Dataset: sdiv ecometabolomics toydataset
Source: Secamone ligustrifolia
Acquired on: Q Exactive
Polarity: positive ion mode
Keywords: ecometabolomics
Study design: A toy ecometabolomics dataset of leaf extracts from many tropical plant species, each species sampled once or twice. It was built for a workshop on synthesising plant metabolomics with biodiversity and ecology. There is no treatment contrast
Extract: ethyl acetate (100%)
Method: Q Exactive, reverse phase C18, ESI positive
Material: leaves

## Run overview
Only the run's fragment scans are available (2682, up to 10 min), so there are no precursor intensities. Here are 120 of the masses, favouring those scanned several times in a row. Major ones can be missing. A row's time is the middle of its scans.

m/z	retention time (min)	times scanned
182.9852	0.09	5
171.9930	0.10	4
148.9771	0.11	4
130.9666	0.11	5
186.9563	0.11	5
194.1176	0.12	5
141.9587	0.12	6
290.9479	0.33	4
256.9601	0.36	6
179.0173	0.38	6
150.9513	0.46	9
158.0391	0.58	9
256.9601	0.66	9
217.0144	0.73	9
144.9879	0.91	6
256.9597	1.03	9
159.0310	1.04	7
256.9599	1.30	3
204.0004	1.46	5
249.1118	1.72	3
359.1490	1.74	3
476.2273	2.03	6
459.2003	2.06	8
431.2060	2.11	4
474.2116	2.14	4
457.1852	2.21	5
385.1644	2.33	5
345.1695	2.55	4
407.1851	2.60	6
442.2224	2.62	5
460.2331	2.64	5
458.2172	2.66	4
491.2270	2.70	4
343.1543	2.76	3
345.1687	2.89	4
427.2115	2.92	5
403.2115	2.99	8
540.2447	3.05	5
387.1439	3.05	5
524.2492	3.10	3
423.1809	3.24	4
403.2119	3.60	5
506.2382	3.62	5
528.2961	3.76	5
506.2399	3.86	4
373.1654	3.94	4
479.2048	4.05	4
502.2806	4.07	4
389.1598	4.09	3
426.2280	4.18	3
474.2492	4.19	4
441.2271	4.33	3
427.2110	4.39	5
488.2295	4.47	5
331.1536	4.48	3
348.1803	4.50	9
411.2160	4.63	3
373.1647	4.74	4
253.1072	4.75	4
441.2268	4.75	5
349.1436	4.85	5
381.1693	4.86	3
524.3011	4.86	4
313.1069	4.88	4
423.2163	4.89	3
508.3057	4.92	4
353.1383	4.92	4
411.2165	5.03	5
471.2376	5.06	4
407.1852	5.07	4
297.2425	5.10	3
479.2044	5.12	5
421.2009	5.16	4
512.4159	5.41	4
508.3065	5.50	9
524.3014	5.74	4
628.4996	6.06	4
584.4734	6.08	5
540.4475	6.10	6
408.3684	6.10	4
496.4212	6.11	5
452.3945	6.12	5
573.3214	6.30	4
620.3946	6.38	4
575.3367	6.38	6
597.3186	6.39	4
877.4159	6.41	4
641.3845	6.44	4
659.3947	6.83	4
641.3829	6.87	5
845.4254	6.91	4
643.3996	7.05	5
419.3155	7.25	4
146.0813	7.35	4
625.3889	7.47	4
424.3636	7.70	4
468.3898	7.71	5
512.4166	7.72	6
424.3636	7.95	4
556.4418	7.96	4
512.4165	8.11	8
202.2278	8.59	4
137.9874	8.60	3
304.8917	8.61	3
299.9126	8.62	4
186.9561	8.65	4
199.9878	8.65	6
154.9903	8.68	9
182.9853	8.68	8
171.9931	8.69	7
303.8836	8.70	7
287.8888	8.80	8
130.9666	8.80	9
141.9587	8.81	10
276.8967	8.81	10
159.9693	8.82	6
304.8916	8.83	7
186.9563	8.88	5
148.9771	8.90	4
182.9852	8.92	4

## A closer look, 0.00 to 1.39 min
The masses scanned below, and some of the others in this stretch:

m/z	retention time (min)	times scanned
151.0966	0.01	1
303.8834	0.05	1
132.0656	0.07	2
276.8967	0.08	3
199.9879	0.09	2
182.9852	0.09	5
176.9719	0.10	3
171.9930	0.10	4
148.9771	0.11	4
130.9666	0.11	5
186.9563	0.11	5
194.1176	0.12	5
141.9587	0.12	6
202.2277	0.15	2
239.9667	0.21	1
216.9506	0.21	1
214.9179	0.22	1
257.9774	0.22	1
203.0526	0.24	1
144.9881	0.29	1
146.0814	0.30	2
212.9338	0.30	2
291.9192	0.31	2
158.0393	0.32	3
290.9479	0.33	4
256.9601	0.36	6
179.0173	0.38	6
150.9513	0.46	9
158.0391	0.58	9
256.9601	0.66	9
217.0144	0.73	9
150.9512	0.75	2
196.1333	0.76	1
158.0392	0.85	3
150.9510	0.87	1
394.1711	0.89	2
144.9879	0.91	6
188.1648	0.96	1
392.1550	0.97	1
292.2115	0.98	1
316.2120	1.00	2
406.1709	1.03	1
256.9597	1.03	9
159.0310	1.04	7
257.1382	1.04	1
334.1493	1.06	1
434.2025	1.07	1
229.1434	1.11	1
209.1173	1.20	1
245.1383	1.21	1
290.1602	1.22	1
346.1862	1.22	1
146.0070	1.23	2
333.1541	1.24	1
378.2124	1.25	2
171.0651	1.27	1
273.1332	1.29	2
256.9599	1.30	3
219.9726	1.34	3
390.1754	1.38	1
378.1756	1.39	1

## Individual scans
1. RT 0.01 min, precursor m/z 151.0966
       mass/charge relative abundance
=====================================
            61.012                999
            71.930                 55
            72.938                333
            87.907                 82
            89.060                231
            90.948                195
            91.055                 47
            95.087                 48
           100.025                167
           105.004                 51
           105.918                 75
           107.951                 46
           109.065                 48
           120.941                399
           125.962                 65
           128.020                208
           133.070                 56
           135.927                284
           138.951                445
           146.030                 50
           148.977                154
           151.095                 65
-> Likely formula C6H14O4 ([M+H]+, ion C6H15O4+). Some main peaks are unassigned, so the spectrum may be mixed.

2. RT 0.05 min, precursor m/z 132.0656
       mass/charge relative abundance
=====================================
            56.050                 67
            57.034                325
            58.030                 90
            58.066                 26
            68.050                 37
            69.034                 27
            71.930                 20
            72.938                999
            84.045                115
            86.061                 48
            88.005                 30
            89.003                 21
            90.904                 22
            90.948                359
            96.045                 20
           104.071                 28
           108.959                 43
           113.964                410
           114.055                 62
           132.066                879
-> Best ion formula, uncertain: C5H10NO3+. Some main peaks are unassigned, so the spectrum may be mixed.

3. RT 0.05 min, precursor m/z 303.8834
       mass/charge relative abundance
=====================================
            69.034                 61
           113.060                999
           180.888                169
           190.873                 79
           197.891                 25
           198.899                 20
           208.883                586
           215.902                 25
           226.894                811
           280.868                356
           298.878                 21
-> Likely inorganic or metal-containing ion. Estimated probability 0.80.

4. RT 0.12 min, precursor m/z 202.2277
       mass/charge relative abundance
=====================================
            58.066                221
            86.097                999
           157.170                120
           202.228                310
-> Ion formula C11H28N3+; adduct and structure open. Estimated probability 1.00.
Candidates for C11H27N3 [M+H]+, with the chance of each: 2,6,10-Trimethyl-2,6,10-triazaundecane, CN(C)CCCN(C)CCCN(C)C: 0.37 | none of these: 0.63
Peak assignments: 58.066 C3H8N+ | 86.097 C5H12N+ | 157.170 C9H21N2+ (C2H7N lost) | 202.228 precursor

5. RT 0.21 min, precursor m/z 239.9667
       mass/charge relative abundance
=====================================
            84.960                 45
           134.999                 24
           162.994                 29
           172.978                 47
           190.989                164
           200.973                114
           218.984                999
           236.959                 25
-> Likely inorganic or metal-containing ion. Estimated probability 0.80.

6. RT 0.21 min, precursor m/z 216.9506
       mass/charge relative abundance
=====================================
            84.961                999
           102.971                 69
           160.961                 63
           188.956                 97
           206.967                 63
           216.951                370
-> Likely inorganic or metal-containing ion. Estimated probability 0.80.

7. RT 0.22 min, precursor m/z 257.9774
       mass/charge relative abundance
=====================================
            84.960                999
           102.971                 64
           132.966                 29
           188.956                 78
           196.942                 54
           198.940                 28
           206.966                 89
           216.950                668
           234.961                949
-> Likely inorganic or metal-containing ion. Estimated probability 0.80.

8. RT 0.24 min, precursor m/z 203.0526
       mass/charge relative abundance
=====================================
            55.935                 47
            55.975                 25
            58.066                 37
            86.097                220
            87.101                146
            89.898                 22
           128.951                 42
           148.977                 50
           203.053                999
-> No formula scored well. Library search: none.

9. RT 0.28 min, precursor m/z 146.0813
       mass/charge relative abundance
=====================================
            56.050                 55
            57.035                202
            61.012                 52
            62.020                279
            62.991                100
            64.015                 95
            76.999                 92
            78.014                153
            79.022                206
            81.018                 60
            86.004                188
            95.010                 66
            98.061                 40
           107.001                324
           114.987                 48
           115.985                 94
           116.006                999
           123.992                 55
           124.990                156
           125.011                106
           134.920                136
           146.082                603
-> Best ion formula, uncertain: C6H12NO3+. Some main peaks are unassigned, so the spectrum may be mixed.

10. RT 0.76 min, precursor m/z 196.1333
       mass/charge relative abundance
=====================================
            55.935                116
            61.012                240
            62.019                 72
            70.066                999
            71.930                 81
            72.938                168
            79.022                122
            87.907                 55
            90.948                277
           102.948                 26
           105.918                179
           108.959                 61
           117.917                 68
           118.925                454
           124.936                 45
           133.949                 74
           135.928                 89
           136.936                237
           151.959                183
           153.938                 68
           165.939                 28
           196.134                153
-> Best ion formula, uncertain: C11H18NO2+. Some main peaks are unassigned, so the spectrum may be mixed.

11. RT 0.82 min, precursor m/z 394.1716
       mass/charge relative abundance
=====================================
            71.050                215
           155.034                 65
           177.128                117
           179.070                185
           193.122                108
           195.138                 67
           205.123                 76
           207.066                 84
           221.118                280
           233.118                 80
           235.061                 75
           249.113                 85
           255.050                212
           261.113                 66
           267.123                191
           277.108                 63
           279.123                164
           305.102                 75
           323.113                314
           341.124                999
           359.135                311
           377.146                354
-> Likely formula C16H24O10 ([M+NH4]+, ion C16H28NO10+). Estimated probability 0.98.
Peak assignments: 71.050 C4H7O+ | 155.034 C7H7O4+ | 177.128 C12H17O+ | 179.070 C10H11O3+ | 193.122 C12H17O2+ | 195.138 C12H19O2+ | 205.123 C13H17O2+ | 207.066 C11H11O4+ | 221.118 C13H17O3+ | 233.118 C14H17O3+ | 249.113 C14H17O4+ | 261.113 C15H17O4+ | 267.123 C14H19O5+ | 277.108 C15H17O5+ | 305.102 C16H17O6+ | 323.113 C16H19O7+ | 341.124 C16H21O8+ (2 H2O + NH3 lost) | 359.135 C16H23O9+ (H2O + NH3 lost) | 377.146 C16H25O10+ (NH3 lost)

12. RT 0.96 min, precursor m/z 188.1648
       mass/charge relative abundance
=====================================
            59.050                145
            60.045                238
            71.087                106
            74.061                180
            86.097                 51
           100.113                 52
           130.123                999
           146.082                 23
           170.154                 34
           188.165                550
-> Likely formula C10H21NO2 ([M+H]+, ion C10H22NO2+). Estimated probability 0.92.
Peak assignments: 59.050 C3H7O+ | 60.045 C2H6NO+ | 71.087 C5H11+ | 74.061 C3H8NO+ | 86.097 C5H12N+ | 100.113 C6H14N+ (C4H8O2 lost) | 130.123 C7H16NO+ (C3H6O lost) | 188.165 precursor

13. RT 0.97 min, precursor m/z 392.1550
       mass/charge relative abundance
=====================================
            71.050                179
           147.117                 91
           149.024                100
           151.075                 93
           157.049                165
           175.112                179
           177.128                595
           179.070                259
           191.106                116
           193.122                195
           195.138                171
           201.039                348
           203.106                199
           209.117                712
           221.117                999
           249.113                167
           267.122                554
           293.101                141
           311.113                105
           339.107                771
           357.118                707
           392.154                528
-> Fragments with one fitting formula: 147.117 C11H15+, 71.050 C4H7O+. No formula scored well. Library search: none.

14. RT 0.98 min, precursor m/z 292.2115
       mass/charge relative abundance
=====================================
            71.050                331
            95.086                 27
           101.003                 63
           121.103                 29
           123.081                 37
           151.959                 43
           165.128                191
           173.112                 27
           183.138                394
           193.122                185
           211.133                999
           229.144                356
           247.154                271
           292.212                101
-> Mass differences fit C2H7N to 247.154. Fragments with one fitting formula: 71.050 C4H7O+. No formula scored well. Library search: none.

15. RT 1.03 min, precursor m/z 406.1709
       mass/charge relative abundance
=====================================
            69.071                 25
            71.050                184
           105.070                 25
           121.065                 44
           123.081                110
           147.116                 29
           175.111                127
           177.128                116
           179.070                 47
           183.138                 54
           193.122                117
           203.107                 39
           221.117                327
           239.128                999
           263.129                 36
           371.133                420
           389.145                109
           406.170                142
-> Fragments with one fitting formula: 123.081 C8H11O+, 71.050 C4H7O+. No formula scored well. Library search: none.

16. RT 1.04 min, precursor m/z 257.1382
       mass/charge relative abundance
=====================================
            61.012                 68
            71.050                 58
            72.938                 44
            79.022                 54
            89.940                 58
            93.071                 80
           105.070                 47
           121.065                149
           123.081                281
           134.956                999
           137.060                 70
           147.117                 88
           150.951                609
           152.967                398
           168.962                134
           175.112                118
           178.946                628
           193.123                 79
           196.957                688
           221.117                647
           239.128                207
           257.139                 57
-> Best ion formula, uncertain: C13H21O5+. Some main peaks are unassigned, so the spectrum may be mixed.

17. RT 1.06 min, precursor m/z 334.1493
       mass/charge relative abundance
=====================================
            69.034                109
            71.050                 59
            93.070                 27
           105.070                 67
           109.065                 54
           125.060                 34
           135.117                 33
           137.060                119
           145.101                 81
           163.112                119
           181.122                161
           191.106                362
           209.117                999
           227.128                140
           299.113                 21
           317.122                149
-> Best ion formula, uncertain: C14H24NO8+.

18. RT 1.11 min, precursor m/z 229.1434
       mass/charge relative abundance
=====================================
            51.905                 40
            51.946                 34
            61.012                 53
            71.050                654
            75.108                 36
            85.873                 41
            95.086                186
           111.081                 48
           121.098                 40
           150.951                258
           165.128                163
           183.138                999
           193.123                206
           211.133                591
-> Likely formula C12H20O4 ([M+H]+, ion C12H21O4+). Estimated probability 0.95.
Peak assignments: 71.050 C4H7O+ | 95.086 C7H11+ | 111.081 C7H11O+ | 165.128 C11H17O+ (CH2O2 + H2O lost) | 183.138 C11H19O2+ (CH2O2 lost) | 193.123 C12H17O2+ (2 H2O lost)

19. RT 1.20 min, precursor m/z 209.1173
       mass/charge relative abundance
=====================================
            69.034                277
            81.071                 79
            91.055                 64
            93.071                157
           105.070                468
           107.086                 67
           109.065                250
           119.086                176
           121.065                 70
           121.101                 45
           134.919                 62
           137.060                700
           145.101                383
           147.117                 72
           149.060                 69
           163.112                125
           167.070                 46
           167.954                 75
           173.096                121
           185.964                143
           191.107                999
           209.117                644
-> Ion formula C12H17O3+; adduct and structure open. Estimated probability 1.00.
Peak assignments: 69.034 C4H5O+ | 81.071 C6H9+ | 91.055 C7H7+ | 93.071 C7H9+ | 105.070 C8H9+ | 107.086 C8H11+ | 109.065 C7H9O+ | 119.086 C9H11+ (C3H6O3 lost) | 121.065 C8H9O+ (C4H8O2 lost) | 121.101 C9H13+ (C3H4O3 lost) | 137.060 C8H9O2+ (C4H8O lost) | 145.101 C11H13+ (CH2O2 + H2O lost) | 147.117 C11H15+ (CH2O3 lost) | 149.060 C9H9O2+ (C3H8O lost) | 163.112 C11H15O+ (CH2O2 lost) | 167.070 C9H11O3+ (C3H6 lost) | 173.096 C12H13O+ (2 H2O lost) | 191.107 C12H15O2+ (H2O lost) | 209.117 precursor

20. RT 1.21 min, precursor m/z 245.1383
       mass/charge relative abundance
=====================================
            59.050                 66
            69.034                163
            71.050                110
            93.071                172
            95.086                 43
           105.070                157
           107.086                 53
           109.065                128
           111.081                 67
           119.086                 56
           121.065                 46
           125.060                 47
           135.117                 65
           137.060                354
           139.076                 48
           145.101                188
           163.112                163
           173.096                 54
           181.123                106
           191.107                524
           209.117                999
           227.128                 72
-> Likely formula C12H20O5 ([M+H]+, ion C12H21O5+). Estimated probability 0.91.
Peak assignments: 59.050 C3H7O+ | 69.034 C4H5O+ | 71.050 C4H7O+ | 93.071 C7H9+ | 95.086 C7H11+ | 105.070 C8H9+ | 107.086 C8H11+ | 109.065 C7H9O+ | 111.081 C7H11O+ | 119.086 C9H11+ | 121.065 C8H9O+ | 125.060 C7H9O2+ | 135.117 C10H15+ | 139.076 C8H11O2+ | 145.101 C11H13+ | 163.112 C11H15O+ | 173.096 C12H13O+ | 181.123 C11H17O2+ (CH2O2 + H2O lost) | 191.107 C12H15O2+ (3 H2O lost) | 209.117 C12H17O3+ (2 H2O lost) | 227.128 C12H19O4+ (H2O lost)

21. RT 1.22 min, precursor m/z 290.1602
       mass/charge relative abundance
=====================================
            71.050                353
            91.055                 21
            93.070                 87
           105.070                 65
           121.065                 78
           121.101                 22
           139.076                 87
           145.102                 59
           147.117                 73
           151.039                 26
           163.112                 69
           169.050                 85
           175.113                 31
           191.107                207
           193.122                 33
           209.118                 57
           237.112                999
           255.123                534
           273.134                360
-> Likely formula C13H20O6 ([M+NH4]+, ion C13H24NO6+). Estimated probability 0.99.
Peak assignments: 71.050 C4H7O+ | 93.070 C7H9+ | 105.070 C8H9+ | 121.065 C8H9O+ | 139.076 C8H11O2+ | 145.102 C11H13+ | 147.117 C11H15+ | 163.112 C11H15O+ | 191.107 C12H15O2+ | 209.118 C12H17O3+ | 237.112 C13H17O4+ (2 H2O + NH3 lost) | 273.134 C13H21O6+ (NH3 lost)

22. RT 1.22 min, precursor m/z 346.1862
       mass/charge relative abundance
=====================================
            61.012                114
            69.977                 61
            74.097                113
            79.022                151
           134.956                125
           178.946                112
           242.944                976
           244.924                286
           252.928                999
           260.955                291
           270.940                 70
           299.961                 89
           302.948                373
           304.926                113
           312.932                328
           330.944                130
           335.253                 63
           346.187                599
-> Ion formula C16H28NO7+; adduct and structure open. A better scan would help confirm this. Some main peaks are unassigned, so the spectrum may be mixed.

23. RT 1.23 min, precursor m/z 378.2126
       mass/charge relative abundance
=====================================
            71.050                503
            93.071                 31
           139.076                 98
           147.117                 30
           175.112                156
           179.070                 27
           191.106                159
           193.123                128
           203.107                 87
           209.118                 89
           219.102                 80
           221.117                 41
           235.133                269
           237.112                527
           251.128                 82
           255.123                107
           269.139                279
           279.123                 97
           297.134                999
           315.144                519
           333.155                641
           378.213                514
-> Candidate ion formulas, none certain: C17H32NO8+ 0.62. If C17H32NO8+: fragments: 333.155 C15H25O8+, 315.144 C15H23O7+, 297.134 C15H21O6+, 279.123 C15H19O5+, 269.139 C14H21O5+, 251.128 C14H19O4+, 203.107 C13H15O2+, 193.123 C12H17O2+, 175.112 C12H15O+, 139.076 C8H11O2+, 71.050 C4H7O+. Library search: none.

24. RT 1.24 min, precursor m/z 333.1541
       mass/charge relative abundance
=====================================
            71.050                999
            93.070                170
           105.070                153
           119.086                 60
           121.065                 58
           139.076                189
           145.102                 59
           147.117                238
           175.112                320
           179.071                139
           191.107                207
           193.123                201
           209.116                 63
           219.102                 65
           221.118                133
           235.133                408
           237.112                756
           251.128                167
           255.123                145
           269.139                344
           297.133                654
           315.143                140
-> Ion formula C15H25O8+; adduct and structure open. Estimated probability 0.96.
Peak assignments: 71.050 C4H7O+ | 93.070 C7H9+ | 105.070 C8H9+ | 119.086 C9H11+ | 121.065 C8H9O+ | 139.076 C8H11O2+ | 145.102 C11H13+ | 147.117 C11H15+ | 175.112 C12H15O+ | 179.071 C10H11O3+ | 191.107 C12H15O2+ | 193.123 C12H17O2+ | 219.102 C13H15O3+ | 221.118 C13H17O3+ | 235.133 C14H19O3+ | 237.112 C13H17O4+ | 251.128 C14H19O4+ | 255.123 C13H19O5+ (C2H6O3 lost) | 269.139 C14H21O5+ (CH2O2 + H2O lost)

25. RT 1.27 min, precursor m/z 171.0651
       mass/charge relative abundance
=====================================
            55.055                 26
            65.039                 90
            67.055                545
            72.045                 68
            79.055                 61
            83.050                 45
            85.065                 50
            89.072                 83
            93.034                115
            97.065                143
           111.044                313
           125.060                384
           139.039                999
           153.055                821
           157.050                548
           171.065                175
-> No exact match. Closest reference: 2,6-Dihydroxy-4-Methoxytoluene, COc1cc(O)c(C)c(O)c1 ([M+H]+ 155.0703), shifted by +15.9949 (+O). 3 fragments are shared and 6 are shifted. Ion C8H11O4+, neutral C8H10O4. Treat the relationship as a lead only.
Peak assignments: 55.055 C4H7+ | 67.055 C5H7+ | 79.055 C6H7+ (C2H4O4 lost) | 83.050 C5H7O+ (C3H4O3 lost) | 97.065 C6H9O+ (C2H2O3 lost) | 111.044 C6H7O2+ (C2H4O2 lost) | 125.060 C7H9O2+ (CH2O2 lost) | 139.039 C7H7O3+ (CH4O lost) | 153.055 C8H9O3+ (H2O lost) | 171.065 precursor

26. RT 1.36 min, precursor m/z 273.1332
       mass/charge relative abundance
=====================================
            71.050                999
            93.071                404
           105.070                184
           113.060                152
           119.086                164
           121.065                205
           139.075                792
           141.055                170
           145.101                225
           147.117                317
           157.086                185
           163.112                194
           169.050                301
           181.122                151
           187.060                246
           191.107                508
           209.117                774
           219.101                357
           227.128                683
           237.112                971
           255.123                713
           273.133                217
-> Comes out with scan 21, and the two masses fit one molecule, C13H20O6, as [M+NH4]+ there and [M+H]+ here. That would make the ion C13H21O6+.
Peak assignments: 71.050 C4H7O+ | 93.071 C7H9+ | 105.070 C8H9+ | 113.060 C6H9O2+ | 119.086 C9H11+ | 121.065 C8H9O+ | 139.075 C8H11O2+ | 141.055 C7H9O3+ | 145.101 C11H13+ | 147.117 C11H15+ | 157.086 C8H13O3+ | 163.112 C11H15O+ | 169.050 C8H9O4+ | 181.122 C11H17O2+ (C2H4O4 lost) | 187.060 C8H11O5+ (C5H10O lost) | 191.107 C12H15O2+ | 209.117 C12H17O3+ (CH2O2 + H2O lost) | 237.112 C13H17O4+ (2 H2O lost) | 255.123 C13H19O5+ (H2O lost) | 273.133 precursor

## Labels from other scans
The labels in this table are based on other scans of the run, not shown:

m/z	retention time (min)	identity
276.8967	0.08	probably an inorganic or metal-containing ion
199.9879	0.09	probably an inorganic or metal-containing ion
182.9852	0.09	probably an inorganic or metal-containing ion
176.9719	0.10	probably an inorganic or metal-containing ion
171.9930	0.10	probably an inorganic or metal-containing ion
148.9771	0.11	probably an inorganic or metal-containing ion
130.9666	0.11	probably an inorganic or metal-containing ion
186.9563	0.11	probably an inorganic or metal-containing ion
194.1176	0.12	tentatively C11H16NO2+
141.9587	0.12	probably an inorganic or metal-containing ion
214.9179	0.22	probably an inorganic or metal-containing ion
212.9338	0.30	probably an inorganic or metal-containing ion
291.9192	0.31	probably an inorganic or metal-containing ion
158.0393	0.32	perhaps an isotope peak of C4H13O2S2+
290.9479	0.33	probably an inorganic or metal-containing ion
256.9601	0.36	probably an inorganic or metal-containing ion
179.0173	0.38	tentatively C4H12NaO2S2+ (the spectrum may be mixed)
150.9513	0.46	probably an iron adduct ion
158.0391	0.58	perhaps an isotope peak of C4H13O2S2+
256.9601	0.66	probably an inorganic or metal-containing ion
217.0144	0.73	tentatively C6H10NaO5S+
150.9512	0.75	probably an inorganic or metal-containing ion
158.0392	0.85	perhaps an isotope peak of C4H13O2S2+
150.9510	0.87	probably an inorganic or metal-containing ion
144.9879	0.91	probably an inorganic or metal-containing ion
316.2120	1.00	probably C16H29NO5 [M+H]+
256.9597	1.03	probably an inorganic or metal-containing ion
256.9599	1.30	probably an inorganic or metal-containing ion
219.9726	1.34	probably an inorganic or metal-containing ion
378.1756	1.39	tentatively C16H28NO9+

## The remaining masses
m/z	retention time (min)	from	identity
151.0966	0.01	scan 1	probably C6H14O4 [M+H]+ (the spectrum may be mixed)
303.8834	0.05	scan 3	probably an inorganic or metal-containing ion
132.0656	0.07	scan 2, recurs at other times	tentatively C5H10NO3+ (the spectrum may be mixed) (perhaps background, or a peak's tail)
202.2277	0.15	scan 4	C11H28N3+
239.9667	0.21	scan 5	probably an inorganic or metal-containing ion
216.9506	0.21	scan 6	probably an inorganic or metal-containing ion
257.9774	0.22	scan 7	probably an inorganic or metal-containing ion
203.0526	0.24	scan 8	no label
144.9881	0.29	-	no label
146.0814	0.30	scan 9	tentatively C6H12NO3+ (the spectrum may be mixed)
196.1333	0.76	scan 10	tentatively C11H18NO2+ (the spectrum may be mixed)
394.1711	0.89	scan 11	probably C16H24O10 [M+NH4]+
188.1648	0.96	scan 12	probably C10H21NO2 [M+H]+
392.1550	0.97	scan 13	no label
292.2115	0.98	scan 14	no label
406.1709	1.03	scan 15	no label
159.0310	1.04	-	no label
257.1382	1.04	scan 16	tentatively C13H21O5+ (the spectrum may be mixed)
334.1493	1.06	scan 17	tentatively C14H24NO8+
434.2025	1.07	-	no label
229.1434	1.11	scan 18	probably C12H20O4 [M+H]+
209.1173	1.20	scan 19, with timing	probably [M+H-2H2O]+ of the molecule that gives 245.1383 (C12H20O5)
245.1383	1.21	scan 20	probably C12H20O5 [M+H]+
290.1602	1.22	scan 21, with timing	probably [M+NH4]+ of the molecule that gives 273.1332 (C13H20O6)
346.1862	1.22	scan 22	probably C16H28NO7+ (the spectrum may be mixed)
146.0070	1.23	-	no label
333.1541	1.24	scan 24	C15H25O8+
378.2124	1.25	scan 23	no label
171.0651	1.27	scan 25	probably C8H10O4 [M+H]+
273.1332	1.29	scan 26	probably C13H20O6 [M+H]+
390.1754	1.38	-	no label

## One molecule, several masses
- At 1.21 min, 2 masses probably come from one molecule, C12H20O5: 245.1383 [M+H]+ and 209.1173 [M+H-2H2O]+.
- At 1.29 min, 2 masses probably come from one molecule, C13H20O6: 273.1332 [M+H]+ and 290.1602 [M+NH4]+.